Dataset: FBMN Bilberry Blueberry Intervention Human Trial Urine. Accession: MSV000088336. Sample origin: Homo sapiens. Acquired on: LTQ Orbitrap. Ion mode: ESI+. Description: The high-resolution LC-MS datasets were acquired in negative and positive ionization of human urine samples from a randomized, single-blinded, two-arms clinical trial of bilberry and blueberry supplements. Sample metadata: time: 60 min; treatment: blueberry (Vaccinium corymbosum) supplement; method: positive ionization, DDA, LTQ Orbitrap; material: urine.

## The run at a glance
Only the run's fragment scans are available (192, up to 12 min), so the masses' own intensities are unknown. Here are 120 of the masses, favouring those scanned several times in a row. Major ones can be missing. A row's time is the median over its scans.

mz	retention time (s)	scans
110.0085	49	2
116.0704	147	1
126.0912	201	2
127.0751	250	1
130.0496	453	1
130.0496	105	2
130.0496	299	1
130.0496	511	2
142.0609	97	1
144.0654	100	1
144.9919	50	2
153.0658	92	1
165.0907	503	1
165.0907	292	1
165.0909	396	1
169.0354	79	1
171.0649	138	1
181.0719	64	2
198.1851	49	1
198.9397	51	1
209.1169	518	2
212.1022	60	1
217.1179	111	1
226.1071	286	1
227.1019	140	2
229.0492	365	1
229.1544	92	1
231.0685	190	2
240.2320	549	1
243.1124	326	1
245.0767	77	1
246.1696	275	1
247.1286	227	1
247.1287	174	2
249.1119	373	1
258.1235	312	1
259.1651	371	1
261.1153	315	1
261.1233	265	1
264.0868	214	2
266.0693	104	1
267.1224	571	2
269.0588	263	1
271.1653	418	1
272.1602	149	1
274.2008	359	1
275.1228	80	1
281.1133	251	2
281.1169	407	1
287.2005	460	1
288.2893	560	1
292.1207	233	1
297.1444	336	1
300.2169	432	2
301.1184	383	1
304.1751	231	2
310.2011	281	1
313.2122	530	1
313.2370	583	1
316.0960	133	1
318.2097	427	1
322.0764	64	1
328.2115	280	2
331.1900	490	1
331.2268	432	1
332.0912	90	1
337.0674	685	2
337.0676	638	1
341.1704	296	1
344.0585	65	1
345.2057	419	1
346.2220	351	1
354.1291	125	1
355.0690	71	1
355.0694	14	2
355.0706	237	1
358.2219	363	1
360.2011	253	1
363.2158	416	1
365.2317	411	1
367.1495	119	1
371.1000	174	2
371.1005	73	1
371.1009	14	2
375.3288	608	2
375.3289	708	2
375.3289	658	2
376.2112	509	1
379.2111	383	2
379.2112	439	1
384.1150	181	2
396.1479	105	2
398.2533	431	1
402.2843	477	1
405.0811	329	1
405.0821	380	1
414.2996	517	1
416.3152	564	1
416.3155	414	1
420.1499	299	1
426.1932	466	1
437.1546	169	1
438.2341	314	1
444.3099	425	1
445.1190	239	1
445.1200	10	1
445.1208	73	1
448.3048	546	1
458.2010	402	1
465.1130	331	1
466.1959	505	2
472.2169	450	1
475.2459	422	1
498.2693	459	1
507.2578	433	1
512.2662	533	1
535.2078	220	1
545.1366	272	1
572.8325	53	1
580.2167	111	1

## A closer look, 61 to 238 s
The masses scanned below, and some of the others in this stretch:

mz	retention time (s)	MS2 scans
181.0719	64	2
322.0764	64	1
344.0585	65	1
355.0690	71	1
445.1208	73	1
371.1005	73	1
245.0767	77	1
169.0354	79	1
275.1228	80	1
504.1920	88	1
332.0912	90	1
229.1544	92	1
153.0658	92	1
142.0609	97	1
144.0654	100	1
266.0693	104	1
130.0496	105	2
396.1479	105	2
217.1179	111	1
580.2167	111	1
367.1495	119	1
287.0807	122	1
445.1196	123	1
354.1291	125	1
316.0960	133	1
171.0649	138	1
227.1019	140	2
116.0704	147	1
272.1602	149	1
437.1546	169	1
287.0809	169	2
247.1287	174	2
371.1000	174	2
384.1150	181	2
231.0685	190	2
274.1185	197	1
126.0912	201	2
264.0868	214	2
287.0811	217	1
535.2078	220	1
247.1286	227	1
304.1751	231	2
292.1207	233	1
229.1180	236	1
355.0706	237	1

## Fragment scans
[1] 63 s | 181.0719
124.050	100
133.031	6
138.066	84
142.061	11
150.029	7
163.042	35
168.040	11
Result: Likely formula C7H8N4O2 ([M+H]+, ion C7H9N4O2+).
Candidates for C7H8N4O2 [M+H]+, with the chance of each:
- 1-methyl-8-methylidene-7,9-dihydro-3H-purine-2,6-dione, C=C1Nc2[nH]c(=O)n(C)c(=O)c2N1: 8%
- Paraxanthine, Cn1c(O)nc2ncn(C)c2c1=O: 7%
- 1,9-dimethyl-3H-purine-2,6-dione, Cn1c(=O)[nH]c2c(ncn2C)c1=O: 5%
- 1-methyl-4a,8a-dihydropteridine-2,4-dione, CN1C(=O)NC(=O)C2N=CC=NC21: 5%
- none of these: 75%
Fragment ions:
- m/z 124.050 C5H6N3O+
- m/z 138.066 C6H8N3O+
- m/z 142.061 C5H8N3O2+
- m/z 150.029 C6H4N3O2+

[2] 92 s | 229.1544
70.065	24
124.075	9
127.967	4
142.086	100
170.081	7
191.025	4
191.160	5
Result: Likely formula C11H20N2O3 ([M+H]+, ion C11H21N2O3+). Likely class: Carboxylic acids and derivatives.
Fragment ions:
- m/z 70.065 C4H8N+
- m/z 124.075 C7H10NO+
- m/z 142.086 C7H12NO2+
- m/z 170.081 C8H12NO3+

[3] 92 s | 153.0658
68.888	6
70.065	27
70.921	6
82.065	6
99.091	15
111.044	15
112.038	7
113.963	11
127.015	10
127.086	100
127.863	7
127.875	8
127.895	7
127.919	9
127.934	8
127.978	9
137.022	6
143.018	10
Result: Ion formula C7H9N2O2+; adduct and structure open. Some main peaks are unassigned, so the spectrum may be mixed.

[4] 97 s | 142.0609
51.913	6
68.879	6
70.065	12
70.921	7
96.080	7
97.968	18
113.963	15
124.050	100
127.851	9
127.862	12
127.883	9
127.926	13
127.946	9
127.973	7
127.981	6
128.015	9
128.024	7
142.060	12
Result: Likely formula C5H7N3O2 ([M+H]+, ion C5H8N3O2+).
Fragment ions:
- m/z 70.065 C4H8N+
- m/z 124.050 C5H6N3O+
- m/z 142.060 precursor

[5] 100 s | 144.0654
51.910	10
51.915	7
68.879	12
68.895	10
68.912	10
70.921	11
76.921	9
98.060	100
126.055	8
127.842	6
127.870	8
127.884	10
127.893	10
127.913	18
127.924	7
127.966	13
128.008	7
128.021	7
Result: Likely formula C6H9NO3 ([M+H]+, ion C6H10NO3+).
Fragment ions:
- m/z 98.060 C5H8NO+
- m/z 126.055 C6H8NO2+

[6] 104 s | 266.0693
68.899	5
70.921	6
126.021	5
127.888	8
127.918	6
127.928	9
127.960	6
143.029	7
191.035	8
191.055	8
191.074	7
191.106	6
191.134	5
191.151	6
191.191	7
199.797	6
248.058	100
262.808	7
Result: Tentative composition C9H16NO6S+. A better scan would help confirm this.
Fragment ions:
- m/z 126.021 C2H8NO3S+
- m/z 191.055 C7H11O6+
- m/z 191.074 C8H15O3S+
- m/z 248.058 C9H14NO5S+

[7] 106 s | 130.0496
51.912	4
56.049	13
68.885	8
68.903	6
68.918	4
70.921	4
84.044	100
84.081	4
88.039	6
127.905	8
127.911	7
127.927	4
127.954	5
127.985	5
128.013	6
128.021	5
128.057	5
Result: Likely formula C5H7NO3 ([M+H]+, ion C5H8NO3+). Likely class: Carboxylic acids and derivatives.
Candidates for C5H7NO3 [M+H]+, with the chance of each:
- Pyroglutamic acid, O=C1CCC(C(=O)O)N1: 34%
- 4-Oxoproline, O=C1CNC(C(=O)O)C1: 3%
- none of these: 63%
Fragment ions:
- m/z 56.049 C3H6N+
- m/z 84.044 C4H6NO+
- m/z 88.039 C3H6NO2+

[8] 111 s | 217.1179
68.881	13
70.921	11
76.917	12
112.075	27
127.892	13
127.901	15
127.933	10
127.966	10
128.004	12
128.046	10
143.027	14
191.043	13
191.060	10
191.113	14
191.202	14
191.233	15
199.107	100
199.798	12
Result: Likely formula C9H16N2O4 ([M+H]+, ion C9H17N2O4+). Some main peaks are unassigned, so the spectrum may be mixed.

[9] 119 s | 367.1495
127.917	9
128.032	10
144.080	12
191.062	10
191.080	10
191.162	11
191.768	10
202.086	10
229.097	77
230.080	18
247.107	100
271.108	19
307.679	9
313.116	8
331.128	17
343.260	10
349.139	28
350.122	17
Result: [M+H]+ of C17H22N2O7; best candidate, uncertain: Tryptophan 2-C-mannoside, NC(Cc1c(C2OC(CO)C(O)C(O)C2O)[nH]c2ccccc12)C(=O)O.
Candidates for C17H22N2O7 [M+H]+, with the chance of each:
- Tryptophan 2-C-mannoside, NC(Cc1c(C2OC(CO)C(O)C(O)C2O)[nH]c2ccccc12)C(=O)O: 52%
- 1-beta-D-Glucopyranosyl-L-tryptophan, NC(Cc1cn(C2OC(CO)C(O)C(O)C2O)c2ccccc12)C(=O)O: 5%
- O=C(O)C1Cc2c([nH]c3ccccc23)C(C(O)C(O)C(O)C(O)CO)N1: 5%
- none of these: 38%
Fragment ions:
- m/z 144.080 C10H10N+
- m/z 191.080 C10H11N2O2+
- m/z 202.086 C12H12NO2+
- m/z 229.097 C13H13N2O2+
- m/z 230.080 C13H12NO3+
- m/z 247.107 C13H15N2O3+
- m/z 271.108 C15H15N2O3+
- m/z 331.128 C17H19N2O5+
- m/z 349.139 C17H21N2O6+
- m/z 350.122 C17H20NO7+

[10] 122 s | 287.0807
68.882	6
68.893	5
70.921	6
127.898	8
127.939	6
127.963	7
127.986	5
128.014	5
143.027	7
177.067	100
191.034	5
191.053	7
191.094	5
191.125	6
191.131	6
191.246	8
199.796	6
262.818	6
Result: Tentative composition C9H21O6P2+.
Candidates for C9H20O6P2 [M+H]+, with the chance of each:
- CCC1(COP(C)(=O)OC)COP(C)(=O)OC1: 44%
- none of these: 56%
Fragment ions:
- m/z 177.067 C7H14O3P+

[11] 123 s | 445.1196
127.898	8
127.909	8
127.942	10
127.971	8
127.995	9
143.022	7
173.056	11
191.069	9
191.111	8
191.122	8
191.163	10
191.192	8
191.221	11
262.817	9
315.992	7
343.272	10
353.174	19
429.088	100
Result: Reads as siloxane background ion. A better scan would help confirm this.

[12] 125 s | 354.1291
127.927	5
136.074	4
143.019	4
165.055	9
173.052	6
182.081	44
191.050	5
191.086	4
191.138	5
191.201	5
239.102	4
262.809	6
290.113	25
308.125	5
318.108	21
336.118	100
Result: [M+H]+ of C15H19N3O7; a weak lead is Asp-Gly-Tyr, NC(CC(=O)O)C(=O)NCC(=O)NC(Cc1ccc(O)cc1)C(=O)O or something close to it.
Fragment ions:
- m/z 136.074 C8H10NO+
- m/z 165.055 C9H9O3+
- m/z 182.081 C9H12NO3+
- m/z 239.102 C11H15N2O4+
- m/z 290.113 C14H16N3O4+
- m/z 318.108 C15H16N3O5+
- m/z 336.118 C15H18N3O6+

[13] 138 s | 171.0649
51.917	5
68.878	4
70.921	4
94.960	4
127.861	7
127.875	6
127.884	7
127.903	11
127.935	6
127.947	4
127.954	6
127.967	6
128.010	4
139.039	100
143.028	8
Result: Likely formula C8H10O4 ([M+H]+, ion C8H11O4+).
Fragment ions:
- m/z 139.039 C7H7O3+

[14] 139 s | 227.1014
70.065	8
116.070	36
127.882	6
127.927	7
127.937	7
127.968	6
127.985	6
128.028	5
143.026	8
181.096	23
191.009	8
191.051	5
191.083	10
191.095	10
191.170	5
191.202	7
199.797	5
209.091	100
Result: Likely formula C10H14N2O4 ([M+H]+, ion C10H15N2O4+). A better scan would help confirm this.
Fragment ions:
- m/z 70.065 C4H8N+
- m/z 116.070 C5H10NO2+
- m/z 181.096 C9H13N2O2+
- m/z 209.091 C10H13N2O3+

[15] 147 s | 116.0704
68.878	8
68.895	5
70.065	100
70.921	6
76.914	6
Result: Likely formula C5H9NO2 ([M+H]+, ion C5H10NO2+). Likely class: Carboxylic acids and derivatives. A better scan would help confirm this.
Candidates for C5H9NO2 [M+H]+, with the chance of each:
- Proline, O=C(O)C1CCCN1: 39%
- none of these: 61%
Fragment ions:
- m/z 70.065 C4H8N+

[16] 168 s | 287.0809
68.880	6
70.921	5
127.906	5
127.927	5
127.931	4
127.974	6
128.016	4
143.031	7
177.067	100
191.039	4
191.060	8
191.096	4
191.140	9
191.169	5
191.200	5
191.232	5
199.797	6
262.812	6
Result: Tentative composition C9H21O6P2+. A better scan would help confirm this.
Candidates for C9H20O6P2 [M+H]+, with the chance of each:
- CCC1(COP(C)(=O)OC)COP(C)(=O)OC1: 24%
- none of these: 76%
Fragment ions:
- m/z 177.067 C7H14O3P+
- m/z 191.060 C4H17O4P2+

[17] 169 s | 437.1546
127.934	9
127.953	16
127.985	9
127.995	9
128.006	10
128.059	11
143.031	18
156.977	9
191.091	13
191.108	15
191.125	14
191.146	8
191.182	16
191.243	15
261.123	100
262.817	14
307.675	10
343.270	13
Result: Tentative composition C20H25N2O9+.
Fragment ions:
- m/z 191.091 C8H15O5+
- m/z 261.123 C14H17N2O3+

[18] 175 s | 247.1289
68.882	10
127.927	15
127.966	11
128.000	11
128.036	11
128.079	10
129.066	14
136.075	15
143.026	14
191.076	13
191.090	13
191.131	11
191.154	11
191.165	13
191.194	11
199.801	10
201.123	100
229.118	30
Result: Likely formula C10H18N2O5 ([M+H]+, ion C10H19N2O5+). Likely class: Carboxylic acids and derivatives.
Fragment ions:
- m/z 129.066 C5H9N2O2+
- m/z 136.075 C8H10NO+
- m/z 201.123 C9H17N2O3+
- m/z 229.118 C10H17N2O4+

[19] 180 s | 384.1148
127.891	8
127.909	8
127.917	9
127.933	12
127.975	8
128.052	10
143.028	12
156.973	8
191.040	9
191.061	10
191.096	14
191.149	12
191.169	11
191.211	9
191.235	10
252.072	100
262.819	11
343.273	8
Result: [M+H]+ of C14H17N5O8, probably S-N6-succinyladenosine, O=C(O)CC(Nc1ncnc2c1ncn2C1OC(CO)C(O)C1O)C(=O)O.
Candidates for C14H17N5O8 [M+H]+, with the chance of each:
- S-N6-succinyladenosine, O=C(O)CC(Nc1ncnc2c1ncn2C1OC(CO)C(O)C1O)C(=O)O: 83%
- none of these: 17%
Fragment ions:
- m/z 191.061 C13H7N2+
- m/z 252.072 C9H10N5O4+

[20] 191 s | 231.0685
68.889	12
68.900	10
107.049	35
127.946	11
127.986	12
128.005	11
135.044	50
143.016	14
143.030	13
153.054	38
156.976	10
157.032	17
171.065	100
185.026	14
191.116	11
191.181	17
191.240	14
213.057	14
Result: Tentative composition C10H15O4S+.
Fragment ions:
- m/z 107.049 C7H7O+
- m/z 135.044 C8H7O2+
- m/z 153.054 C8H9O3+
- m/z 157.032 C7H9O2S+
- m/z 171.065 C8H11O4+
- m/z 185.026 C8H9O3S+
- m/z 213.057 C10H13O3S+

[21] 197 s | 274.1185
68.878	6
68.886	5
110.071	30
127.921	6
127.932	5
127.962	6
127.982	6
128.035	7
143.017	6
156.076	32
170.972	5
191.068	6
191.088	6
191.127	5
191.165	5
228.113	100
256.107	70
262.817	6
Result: Likely formula C14H15N3O3 ([M+H]+, ion C14H16N3O3+). A better scan would help confirm this.
Fragment ions:
- m/z 110.071 C5H8N3+
- m/z 156.076 C6H10N3O2+
- m/z 228.113 C13H14N3O+
- m/z 256.107 C14H14N3O2+

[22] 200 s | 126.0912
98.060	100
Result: Ion formula C7H12NO+; adduct and structure open.
Fragment ions:
- m/z 98.060 C5H8NO+

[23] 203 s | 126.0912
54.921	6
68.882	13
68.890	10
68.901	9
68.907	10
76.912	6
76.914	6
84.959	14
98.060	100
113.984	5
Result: Ion formula C7H12NO+; adduct and structure open. A better scan would help confirm this.
Fragment ions:
- m/z 98.060 C5H8NO+

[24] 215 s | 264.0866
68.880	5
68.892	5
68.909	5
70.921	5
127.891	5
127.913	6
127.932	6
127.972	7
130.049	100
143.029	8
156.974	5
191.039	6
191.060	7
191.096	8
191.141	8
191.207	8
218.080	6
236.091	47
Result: Tentative composition C13H14NO5+. This ion alone may not settle the call.
Fragment ions:
- m/z 130.049 C5H8NO3+
- m/z 218.080 C12H12NO3+
- m/z 236.091 C12H14NO4+

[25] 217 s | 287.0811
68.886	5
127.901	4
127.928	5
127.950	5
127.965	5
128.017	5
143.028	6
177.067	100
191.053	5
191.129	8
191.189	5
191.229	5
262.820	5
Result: Tentative composition C9H21O6P2+. A better scan would help confirm this.
Candidates for C9H20O6P2 [M+H]+, with the chance of each:
- CCC1(COP(C)(=O)OC)COP(C)(=O)OC1: 21%
- none of these: 79%
Fragment ions:
- m/z 177.067 C7H14O3P+

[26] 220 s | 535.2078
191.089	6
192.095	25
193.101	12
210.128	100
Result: No formula scored well. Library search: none.

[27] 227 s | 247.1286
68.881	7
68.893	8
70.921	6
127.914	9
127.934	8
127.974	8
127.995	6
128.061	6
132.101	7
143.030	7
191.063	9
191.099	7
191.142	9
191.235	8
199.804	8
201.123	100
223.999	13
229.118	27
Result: Likely formula C10H18N2O5 ([M+H]+, ion C10H19N2O5+). Likely class: Carboxylic acids and derivatives.
Fragment ions:
- m/z 132.101 C6H14NO2+
- m/z 201.123 C9H17N2O3+
- m/z 229.118 C10H17N2O4+

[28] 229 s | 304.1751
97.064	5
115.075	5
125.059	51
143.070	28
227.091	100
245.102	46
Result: Ion formula C14H26NO6+; adduct and structure open.
Fragment ions:
- m/z 97.064 C6H9O+
- m/z 115.075 C6H11O2+
- m/z 125.059 C7H9O2+
- m/z 143.070 C7H11O3+
- m/z 227.091 C11H15O5+
- m/z 245.102 C11H17O6+

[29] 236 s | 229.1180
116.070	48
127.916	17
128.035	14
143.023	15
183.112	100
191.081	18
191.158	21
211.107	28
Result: Likely formula C10H16N2O4 ([M+H]+, ion C10H17N2O4+). Likely class: Carboxylic acids and derivatives.
Candidates for C10H16N2O4 [M+H]+, with the chance of each:
- Pyroglutamylvaline, CC(C)C(NC(=O)C1CCC(=O)N1)C(=O)O: 29%
- 3-(3,6-dioxo-5-propan-2-ylpiperazin-2-yl)propanoic acid, CC(C)C1NC(=O)C(CCC(=O)O)NC1=O: 11%
- none of these: 60%
Fragment ions:
- m/z 116.070 C5H10NO2+
- m/z 183.112 C9H15N2O2+
- m/z 211.107 C10H15N2O3+

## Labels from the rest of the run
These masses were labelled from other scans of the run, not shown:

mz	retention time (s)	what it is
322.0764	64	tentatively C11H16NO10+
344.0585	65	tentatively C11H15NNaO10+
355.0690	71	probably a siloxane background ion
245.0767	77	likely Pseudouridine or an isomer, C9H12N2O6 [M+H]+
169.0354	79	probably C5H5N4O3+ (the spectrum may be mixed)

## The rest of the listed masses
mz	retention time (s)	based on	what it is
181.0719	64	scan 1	probably C7H8N4O2 [M+H]+
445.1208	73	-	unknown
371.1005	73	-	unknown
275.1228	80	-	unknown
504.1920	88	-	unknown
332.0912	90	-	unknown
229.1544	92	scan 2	probably C11H20N2O3 [M+H]+
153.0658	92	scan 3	probably C7H9N2O2+ (the spectrum may be mixed)
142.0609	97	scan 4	probably C5H7N3O2 [M+H]+
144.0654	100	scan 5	probably C6H9NO3 [M+H]+
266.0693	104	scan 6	tentatively C9H16NO6S+
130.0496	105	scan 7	probably C5H7NO3 [M+H]+
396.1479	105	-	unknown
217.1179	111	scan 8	probably C9H16N2O4 [M+H]+ (the spectrum may be mixed)
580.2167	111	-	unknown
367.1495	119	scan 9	tentatively Tryptophan 2-C-mannoside, C17H22N2O7 [M+H]+
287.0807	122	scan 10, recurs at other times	tentatively C9H21O6P2+ (perhaps background, or a peak's tail)
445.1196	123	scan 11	probably a siloxane background ion
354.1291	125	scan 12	tentatively Asp-Gly-Tyr or an isomer, C15H19N3O7 [M+H]+
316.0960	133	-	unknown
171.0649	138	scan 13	probably C8H10O4 [M+H]+
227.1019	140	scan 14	probably C10H14N2O4 [M+H]+
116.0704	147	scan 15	probably C5H9NO2 [M+H]+
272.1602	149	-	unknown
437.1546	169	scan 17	tentatively C20H25N2O9+
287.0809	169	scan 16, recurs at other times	tentatively C9H21O6P2+ (perhaps background, or a peak's tail)
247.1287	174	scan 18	probably C10H18N2O5 [M+H]+
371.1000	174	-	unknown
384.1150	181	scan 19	likely S-N6-succinyladenosine, C14H17N5O8 [M+H]+
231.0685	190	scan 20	tentatively C10H15O4S+
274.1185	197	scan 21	probably C14H15N3O3 [M+H]+
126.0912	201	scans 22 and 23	C7H12NO+
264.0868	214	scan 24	tentatively C13H14NO5+
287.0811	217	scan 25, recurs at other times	tentatively C9H21O6P2+ (perhaps background, or a peak's tail)
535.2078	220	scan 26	unknown
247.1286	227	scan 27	probably C10H18N2O5 [M+H]+
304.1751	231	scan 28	C14H26NO6+
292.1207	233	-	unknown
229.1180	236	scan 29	probably C10H16N2O4 [M+H]+
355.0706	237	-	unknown